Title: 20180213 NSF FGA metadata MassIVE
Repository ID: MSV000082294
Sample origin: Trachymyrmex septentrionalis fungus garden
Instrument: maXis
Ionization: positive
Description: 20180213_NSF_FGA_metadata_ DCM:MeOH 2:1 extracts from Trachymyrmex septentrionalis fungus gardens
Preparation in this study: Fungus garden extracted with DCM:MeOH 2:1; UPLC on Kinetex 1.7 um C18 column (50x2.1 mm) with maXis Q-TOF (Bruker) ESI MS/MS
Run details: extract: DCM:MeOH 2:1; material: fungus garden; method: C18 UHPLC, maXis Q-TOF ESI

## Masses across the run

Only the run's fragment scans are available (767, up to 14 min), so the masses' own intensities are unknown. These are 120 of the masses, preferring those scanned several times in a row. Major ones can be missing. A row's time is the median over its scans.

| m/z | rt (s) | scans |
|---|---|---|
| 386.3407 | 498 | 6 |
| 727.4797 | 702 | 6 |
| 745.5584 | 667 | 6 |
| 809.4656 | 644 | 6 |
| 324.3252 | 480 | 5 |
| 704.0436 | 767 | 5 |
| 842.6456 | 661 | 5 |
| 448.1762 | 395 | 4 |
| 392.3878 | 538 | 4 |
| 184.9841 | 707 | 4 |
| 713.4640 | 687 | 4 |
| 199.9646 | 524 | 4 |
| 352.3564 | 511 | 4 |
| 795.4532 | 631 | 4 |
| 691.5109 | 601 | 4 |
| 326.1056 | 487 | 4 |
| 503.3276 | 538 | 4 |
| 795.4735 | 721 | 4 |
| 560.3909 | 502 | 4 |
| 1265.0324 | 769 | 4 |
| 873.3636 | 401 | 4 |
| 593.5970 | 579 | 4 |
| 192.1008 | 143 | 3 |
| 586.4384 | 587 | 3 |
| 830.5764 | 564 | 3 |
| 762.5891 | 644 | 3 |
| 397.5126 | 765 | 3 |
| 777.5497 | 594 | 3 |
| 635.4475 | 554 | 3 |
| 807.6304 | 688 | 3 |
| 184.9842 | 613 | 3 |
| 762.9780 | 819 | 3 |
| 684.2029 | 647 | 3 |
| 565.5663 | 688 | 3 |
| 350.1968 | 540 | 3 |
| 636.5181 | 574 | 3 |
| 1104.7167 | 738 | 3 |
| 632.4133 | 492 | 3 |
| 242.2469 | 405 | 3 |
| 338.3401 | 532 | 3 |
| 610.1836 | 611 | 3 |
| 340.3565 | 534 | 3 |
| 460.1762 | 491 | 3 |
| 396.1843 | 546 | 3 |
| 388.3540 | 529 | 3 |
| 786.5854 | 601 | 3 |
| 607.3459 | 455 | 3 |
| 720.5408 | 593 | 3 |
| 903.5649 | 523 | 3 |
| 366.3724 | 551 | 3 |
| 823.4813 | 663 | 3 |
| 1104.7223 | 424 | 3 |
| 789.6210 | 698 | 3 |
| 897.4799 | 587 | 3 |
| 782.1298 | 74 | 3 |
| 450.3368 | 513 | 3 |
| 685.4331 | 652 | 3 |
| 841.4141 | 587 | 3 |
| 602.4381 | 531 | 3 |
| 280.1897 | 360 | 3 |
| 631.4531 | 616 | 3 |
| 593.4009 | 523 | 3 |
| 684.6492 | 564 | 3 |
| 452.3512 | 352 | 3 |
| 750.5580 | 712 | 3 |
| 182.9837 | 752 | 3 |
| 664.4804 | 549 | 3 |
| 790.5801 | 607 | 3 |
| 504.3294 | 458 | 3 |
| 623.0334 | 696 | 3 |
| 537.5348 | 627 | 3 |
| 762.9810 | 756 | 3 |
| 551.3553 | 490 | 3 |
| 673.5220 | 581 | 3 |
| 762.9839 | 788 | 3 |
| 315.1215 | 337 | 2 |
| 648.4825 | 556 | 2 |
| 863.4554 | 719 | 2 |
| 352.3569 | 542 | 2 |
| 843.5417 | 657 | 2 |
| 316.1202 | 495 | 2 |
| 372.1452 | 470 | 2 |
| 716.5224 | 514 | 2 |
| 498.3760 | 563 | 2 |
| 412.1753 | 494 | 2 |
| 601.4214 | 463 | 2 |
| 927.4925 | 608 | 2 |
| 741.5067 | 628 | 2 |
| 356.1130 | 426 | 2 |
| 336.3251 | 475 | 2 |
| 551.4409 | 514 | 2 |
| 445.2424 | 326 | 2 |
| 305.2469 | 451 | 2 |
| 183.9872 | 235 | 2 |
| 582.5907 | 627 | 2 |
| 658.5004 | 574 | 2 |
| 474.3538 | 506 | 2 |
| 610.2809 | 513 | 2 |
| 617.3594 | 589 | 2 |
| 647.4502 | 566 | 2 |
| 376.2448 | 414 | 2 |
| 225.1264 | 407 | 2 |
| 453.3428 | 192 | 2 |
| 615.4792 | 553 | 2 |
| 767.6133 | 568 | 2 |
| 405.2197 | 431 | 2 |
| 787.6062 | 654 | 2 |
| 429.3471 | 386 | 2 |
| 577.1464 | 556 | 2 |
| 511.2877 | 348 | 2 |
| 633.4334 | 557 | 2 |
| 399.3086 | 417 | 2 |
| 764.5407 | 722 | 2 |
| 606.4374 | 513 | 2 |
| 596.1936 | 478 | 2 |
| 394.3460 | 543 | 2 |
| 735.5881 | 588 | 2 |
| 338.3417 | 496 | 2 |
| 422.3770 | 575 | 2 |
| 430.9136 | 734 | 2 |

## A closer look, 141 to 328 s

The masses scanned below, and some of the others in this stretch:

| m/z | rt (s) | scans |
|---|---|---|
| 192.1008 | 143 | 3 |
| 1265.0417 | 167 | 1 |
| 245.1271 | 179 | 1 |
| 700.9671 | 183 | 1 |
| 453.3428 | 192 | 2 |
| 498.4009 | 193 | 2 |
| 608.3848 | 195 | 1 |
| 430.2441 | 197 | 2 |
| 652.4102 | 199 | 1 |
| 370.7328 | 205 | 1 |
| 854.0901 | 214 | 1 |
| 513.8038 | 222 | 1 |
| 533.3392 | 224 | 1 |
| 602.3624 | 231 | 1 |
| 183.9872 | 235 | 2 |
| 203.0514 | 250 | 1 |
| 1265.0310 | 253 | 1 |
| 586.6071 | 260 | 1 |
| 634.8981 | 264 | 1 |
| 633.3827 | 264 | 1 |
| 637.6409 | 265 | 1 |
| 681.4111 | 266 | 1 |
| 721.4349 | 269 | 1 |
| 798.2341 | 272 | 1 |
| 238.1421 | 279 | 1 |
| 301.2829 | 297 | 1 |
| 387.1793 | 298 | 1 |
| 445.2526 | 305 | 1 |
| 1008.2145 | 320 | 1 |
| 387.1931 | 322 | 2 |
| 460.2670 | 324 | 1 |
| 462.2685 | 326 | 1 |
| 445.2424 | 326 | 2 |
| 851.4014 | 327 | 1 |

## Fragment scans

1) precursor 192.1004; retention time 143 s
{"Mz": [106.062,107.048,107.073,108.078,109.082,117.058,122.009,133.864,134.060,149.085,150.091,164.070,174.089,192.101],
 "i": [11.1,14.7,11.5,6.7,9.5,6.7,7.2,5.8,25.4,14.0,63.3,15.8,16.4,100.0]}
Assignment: Composition C11H14NO2+; not identified further. Confidence 1.00.
Assigned peaks: 107.048: C7H7O+; 134.060: C8H8NO+; 150.091: C9H12NO+; 164.070: C9H10NO2+; 192.101: C11H14NO2+ (precursor)

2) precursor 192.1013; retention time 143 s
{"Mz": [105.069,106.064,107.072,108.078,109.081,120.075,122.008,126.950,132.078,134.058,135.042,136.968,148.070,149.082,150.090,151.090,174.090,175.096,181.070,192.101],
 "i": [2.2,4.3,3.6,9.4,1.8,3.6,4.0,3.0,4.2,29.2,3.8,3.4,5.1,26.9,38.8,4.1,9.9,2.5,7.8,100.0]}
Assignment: Composition C11H14NO2+; not identified further. A better scan would help confirm this. Confidence 0.98.
Assigned peaks: 105.069: C8H9+; 106.064: C7H8N+; 134.058: C8H8NO+; 150.090: C9H12NO+; 174.090: C11H12NO+; 192.101: C11H14NO2+ (precursor)

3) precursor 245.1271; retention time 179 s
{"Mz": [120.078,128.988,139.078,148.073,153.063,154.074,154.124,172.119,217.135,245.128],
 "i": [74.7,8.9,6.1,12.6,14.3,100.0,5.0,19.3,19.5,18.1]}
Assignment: Likely cyclo(L-Phe-D-Pro), O=C1NC(Cc2ccccc2)C(=O)N2CCCC12 or a close isomer (C14H16N2O2, [M+H]+).

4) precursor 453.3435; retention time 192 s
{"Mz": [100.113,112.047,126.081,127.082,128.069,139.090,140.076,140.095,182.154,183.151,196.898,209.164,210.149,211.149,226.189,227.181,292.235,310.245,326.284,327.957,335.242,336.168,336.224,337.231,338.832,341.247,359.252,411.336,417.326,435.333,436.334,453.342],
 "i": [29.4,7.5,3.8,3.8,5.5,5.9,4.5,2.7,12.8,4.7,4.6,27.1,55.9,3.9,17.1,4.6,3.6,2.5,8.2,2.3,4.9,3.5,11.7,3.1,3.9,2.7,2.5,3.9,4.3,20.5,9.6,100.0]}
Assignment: Composition C24H45N4O4+; not identified further. Confidence 1.00. Likely class: Lactams.
Assigned peaks: 100.113: C6H14N+; 182.154: C11H20NO+; 209.164: C12H21N2O+; 210.149: C12H20NO2+; 211.149: C16H19+; 326.284: C23H36N+; 335.242: C18H31N4O2+; 435.333: C24H43N4O3+; 453.342: C24H45N4O4+ (precursor)

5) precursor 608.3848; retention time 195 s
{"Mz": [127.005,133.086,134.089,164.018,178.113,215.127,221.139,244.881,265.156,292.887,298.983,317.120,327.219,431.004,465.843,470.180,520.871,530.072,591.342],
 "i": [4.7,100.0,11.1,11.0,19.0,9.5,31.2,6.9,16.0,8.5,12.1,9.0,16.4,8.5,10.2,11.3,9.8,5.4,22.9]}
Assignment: [M+NH4]+ of C26H54O14, probably HO-PEG13-OH, OCCOCCOCCOCCOCCOCCOCCOCCOCCOCCOCCOCCOCCO. Confidence 0.81.
Possible structures for C26H54O14 [M+NH4]+ (probability): HO-PEG13-OH, OCCOCCOCCOCCOCCOCCOCCOCCOCCOCCOCCOCCOCCO, p=0.81; other, p=0.19
Assigned peaks: 133.086: C6H13O3+ (*CCOCCOCCO); 164.018: C4H6NO6+; 215.127: C11H19O4+; 221.139: C10H21O5+ (*CCOCCOCCOCCOCCO); 265.156: C19H21O+

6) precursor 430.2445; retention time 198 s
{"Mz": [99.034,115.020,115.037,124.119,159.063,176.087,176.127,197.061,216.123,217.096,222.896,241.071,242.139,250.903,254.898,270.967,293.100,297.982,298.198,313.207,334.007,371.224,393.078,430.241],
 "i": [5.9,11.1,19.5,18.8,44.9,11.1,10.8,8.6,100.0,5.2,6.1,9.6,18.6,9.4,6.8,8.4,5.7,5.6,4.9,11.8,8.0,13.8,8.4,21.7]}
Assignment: [M+H]+ of C21H35NO8, probably COC(=O)CCC(=O)OCCN1C(C)(C)CC(OC(=O)CCC(=O)OC)CC1(C)C. A better scan would help confirm this. Confidence 0.73.
Possible structures for C21H35NO8 [M+H]+ (probability): COC(=O)CCC(=O)OCCN1C(C)(C)CC(OC(=O)CCC(=O)OC)CC1(C)C, p=0.73; other, p=0.27
Assigned peaks: 159.063: C7H11O4+ (*CCOC(=O)CCC(=O)OC); 176.127: C8H18NO3+; 197.061: C13H9O2+; 216.123: C10H18NO4+; 241.071: C11H13O6+; 242.139: C12H20NO4+; 298.198: C16H28NO4+; 430.241: C21H36NO8+ (precursor)

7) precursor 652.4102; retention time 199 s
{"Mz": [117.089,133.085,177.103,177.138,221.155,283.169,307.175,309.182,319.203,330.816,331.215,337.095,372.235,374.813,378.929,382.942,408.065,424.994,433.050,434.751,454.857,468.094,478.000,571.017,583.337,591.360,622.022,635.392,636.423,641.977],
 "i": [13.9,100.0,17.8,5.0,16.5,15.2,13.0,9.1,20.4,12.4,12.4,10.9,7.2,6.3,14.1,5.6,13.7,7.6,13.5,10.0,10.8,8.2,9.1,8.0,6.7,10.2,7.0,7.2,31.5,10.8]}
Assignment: Tentatively HO-PEG14-OH, OCCOCCOCCOCCOCCOCCOCCOCCOCCOCCOCCOCCOCCOCCO (C28H58O15, [M+NH4]+). Confidence 0.51.
Possible structures for C28H58O15 [M+NH4]+ (probability): HO-PEG14-OH, OCCOCCOCCOCCOCCOCCOCCOCCOCCOCCOCCOCCOCCOCCO, p=0.51; other, p=0.49
Assigned peaks: 133.085: C6H13O3+; 221.155: C14H21O2+; 283.169: C19H23O2+; 307.175: C14H27O7+; 309.182: C21H25O2+; 319.203: C23H27O+; 337.095: C9H21O13+; 591.360: C26H55O14+

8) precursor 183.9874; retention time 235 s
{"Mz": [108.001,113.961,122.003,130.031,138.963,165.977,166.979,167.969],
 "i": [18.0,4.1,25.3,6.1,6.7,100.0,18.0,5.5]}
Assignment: Ion formula probably C7H6NOS2+. The call may need more than this one scan. Confidence 0.53.
Possible structures for C7H5NOS2 [M+H]+ (probability): 2-hydroxysulfanyl-1,3-benzothiazole, OSc1nc2ccccc2s1, p=0.26; other, p=0.74
Assigned peaks: 165.977: C7H4NS2+

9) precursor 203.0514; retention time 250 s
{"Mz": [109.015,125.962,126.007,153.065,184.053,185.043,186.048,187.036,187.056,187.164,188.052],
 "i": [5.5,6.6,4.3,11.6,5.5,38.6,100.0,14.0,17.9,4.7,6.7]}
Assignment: [M+H]+ of C12H10OS, probably Diphenylsulfoxide, [O-][S+](c1ccccc1)c1ccccc1. Confidence 0.77. Likely class: Benzene and substituted derivatives. A better scan would help confirm this.
Possible structures for C12H10OS [M+H]+ (probability): Diphenylsulfoxide, [O-][S+](c1ccccc1)c1ccccc1, p=0.77; other, p=0.23
Assigned peaks: 185.043: C12H9S+

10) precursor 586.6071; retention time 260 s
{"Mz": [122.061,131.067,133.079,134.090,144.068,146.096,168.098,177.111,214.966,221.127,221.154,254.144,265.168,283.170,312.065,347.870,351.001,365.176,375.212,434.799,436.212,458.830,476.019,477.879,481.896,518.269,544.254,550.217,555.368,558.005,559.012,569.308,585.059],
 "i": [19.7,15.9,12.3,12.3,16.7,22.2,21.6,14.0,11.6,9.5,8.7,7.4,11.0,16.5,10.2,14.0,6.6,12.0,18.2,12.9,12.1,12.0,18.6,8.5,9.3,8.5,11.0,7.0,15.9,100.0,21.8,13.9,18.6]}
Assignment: By mass alone: 146.096 C10H12N+, 122.061 C7H8NO+.

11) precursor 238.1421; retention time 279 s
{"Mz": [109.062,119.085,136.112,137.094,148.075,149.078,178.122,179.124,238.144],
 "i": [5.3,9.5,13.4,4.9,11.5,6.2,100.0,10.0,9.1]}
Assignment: Ion C13H20NO3+, likely [M+H]+ of C13H19NO3; structure open. Confidence 0.83.
Assigned peaks: 119.085: C9H11+; 136.112: C9H14N+; 148.075: C9H10NO+; 178.122: C11H16NO+; 238.144: C13H20NO3+ (precursor)

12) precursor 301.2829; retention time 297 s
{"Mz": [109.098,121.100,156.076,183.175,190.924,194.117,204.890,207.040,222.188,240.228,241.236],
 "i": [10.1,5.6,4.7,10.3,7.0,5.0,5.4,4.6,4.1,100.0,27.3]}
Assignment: Ion formula probably C17H37N2O2+. A better scan would help confirm this. Much of the strong signal is not assigned to this ion.

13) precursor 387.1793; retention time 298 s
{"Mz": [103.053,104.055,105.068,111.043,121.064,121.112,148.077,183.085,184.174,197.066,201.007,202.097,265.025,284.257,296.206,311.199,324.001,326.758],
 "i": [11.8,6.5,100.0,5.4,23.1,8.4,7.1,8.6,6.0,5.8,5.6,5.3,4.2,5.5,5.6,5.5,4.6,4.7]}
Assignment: Ion formula probably C22H27O6+. Much of the strong signal is not assigned to this ion.

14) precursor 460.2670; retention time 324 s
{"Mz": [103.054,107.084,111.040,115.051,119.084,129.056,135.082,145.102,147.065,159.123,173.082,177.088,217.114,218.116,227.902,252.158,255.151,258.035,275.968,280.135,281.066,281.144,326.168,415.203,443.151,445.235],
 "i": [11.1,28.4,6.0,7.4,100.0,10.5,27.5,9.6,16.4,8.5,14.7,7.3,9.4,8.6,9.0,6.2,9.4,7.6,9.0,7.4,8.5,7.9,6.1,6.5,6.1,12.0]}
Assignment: Composition C26H38NO6+; not identified further. A better scan would help confirm this. Confidence 0.96.
Assigned peaks: 103.054: C8H7+; 107.084: C8H11+; 119.084: C9H11+; 145.102: C11H13+; 147.065: C6H11O4+; 218.116: C13H16NO2+; 252.158: C14H22NO3+

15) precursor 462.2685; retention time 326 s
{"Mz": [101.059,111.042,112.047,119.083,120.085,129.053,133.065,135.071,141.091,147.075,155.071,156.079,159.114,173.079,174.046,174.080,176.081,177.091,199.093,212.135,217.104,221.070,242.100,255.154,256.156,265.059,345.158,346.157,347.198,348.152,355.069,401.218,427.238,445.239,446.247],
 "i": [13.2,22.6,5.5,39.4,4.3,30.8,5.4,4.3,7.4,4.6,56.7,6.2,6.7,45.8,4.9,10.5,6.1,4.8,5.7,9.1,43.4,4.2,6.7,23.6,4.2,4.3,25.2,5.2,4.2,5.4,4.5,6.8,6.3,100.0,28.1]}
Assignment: Ion formula probably C22H40NO9+. Confidence 0.65.
Assigned peaks: 101.059: C5H9O2+; 129.053: C6H9O3+; 133.065: C9H9O+; 141.091: C8H13O2+; 155.071: C8H11O3+; 177.091: C11H13O2+; 401.218: C20H33O8+; 445.239: C22H37O9+

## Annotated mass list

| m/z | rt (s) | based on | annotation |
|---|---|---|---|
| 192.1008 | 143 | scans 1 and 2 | C11H14NO2+ |
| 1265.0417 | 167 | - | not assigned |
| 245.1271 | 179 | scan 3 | likely cyclo(L-Phe-D-Pro) or an isomer, C14H16N2O2 [M+H]+ |
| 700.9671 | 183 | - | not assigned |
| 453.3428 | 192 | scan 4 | C24H45N4O4+ |
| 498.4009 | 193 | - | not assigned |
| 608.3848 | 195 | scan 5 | likely HO-PEG13-OH, C26H54O14 [M+NH4]+, usually a lab contaminant |
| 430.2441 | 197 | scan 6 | likely COC(=O)CCC(=O)OCCN1C(C)(C)CC(OC(=O)CCC(=O)OC)CC1(C)C, C21H35NO8 [M+H]+, usually a lab contaminant |
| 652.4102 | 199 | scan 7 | tentatively HO-PEG14-OH, C28H58O15 [M+NH4]+, usually a lab contaminant |
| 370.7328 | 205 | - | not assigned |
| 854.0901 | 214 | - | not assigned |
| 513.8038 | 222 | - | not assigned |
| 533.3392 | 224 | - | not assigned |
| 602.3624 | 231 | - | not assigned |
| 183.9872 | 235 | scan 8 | tentatively C7H6NOS2+ |
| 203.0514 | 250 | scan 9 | likely Diphenylsulfoxide, C12H10OS [M+H]+, usually a lab contaminant |
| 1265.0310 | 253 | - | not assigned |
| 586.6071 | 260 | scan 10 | not assigned |
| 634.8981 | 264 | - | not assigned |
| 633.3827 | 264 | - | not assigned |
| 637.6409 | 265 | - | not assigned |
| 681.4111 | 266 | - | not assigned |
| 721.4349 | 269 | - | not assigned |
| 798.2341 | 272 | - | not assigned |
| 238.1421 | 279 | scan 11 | probably C13H19NO3 [M+H]+ |
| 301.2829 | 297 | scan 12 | tentatively C17H37N2O2+ (the spectrum may be mixed) |
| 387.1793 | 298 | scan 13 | tentatively C22H27O6+ (the spectrum may be mixed) |
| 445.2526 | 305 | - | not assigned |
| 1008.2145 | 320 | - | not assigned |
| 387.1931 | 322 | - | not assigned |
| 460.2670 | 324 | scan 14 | probably C26H38NO6+ |
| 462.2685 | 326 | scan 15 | tentatively C22H40NO9+ |
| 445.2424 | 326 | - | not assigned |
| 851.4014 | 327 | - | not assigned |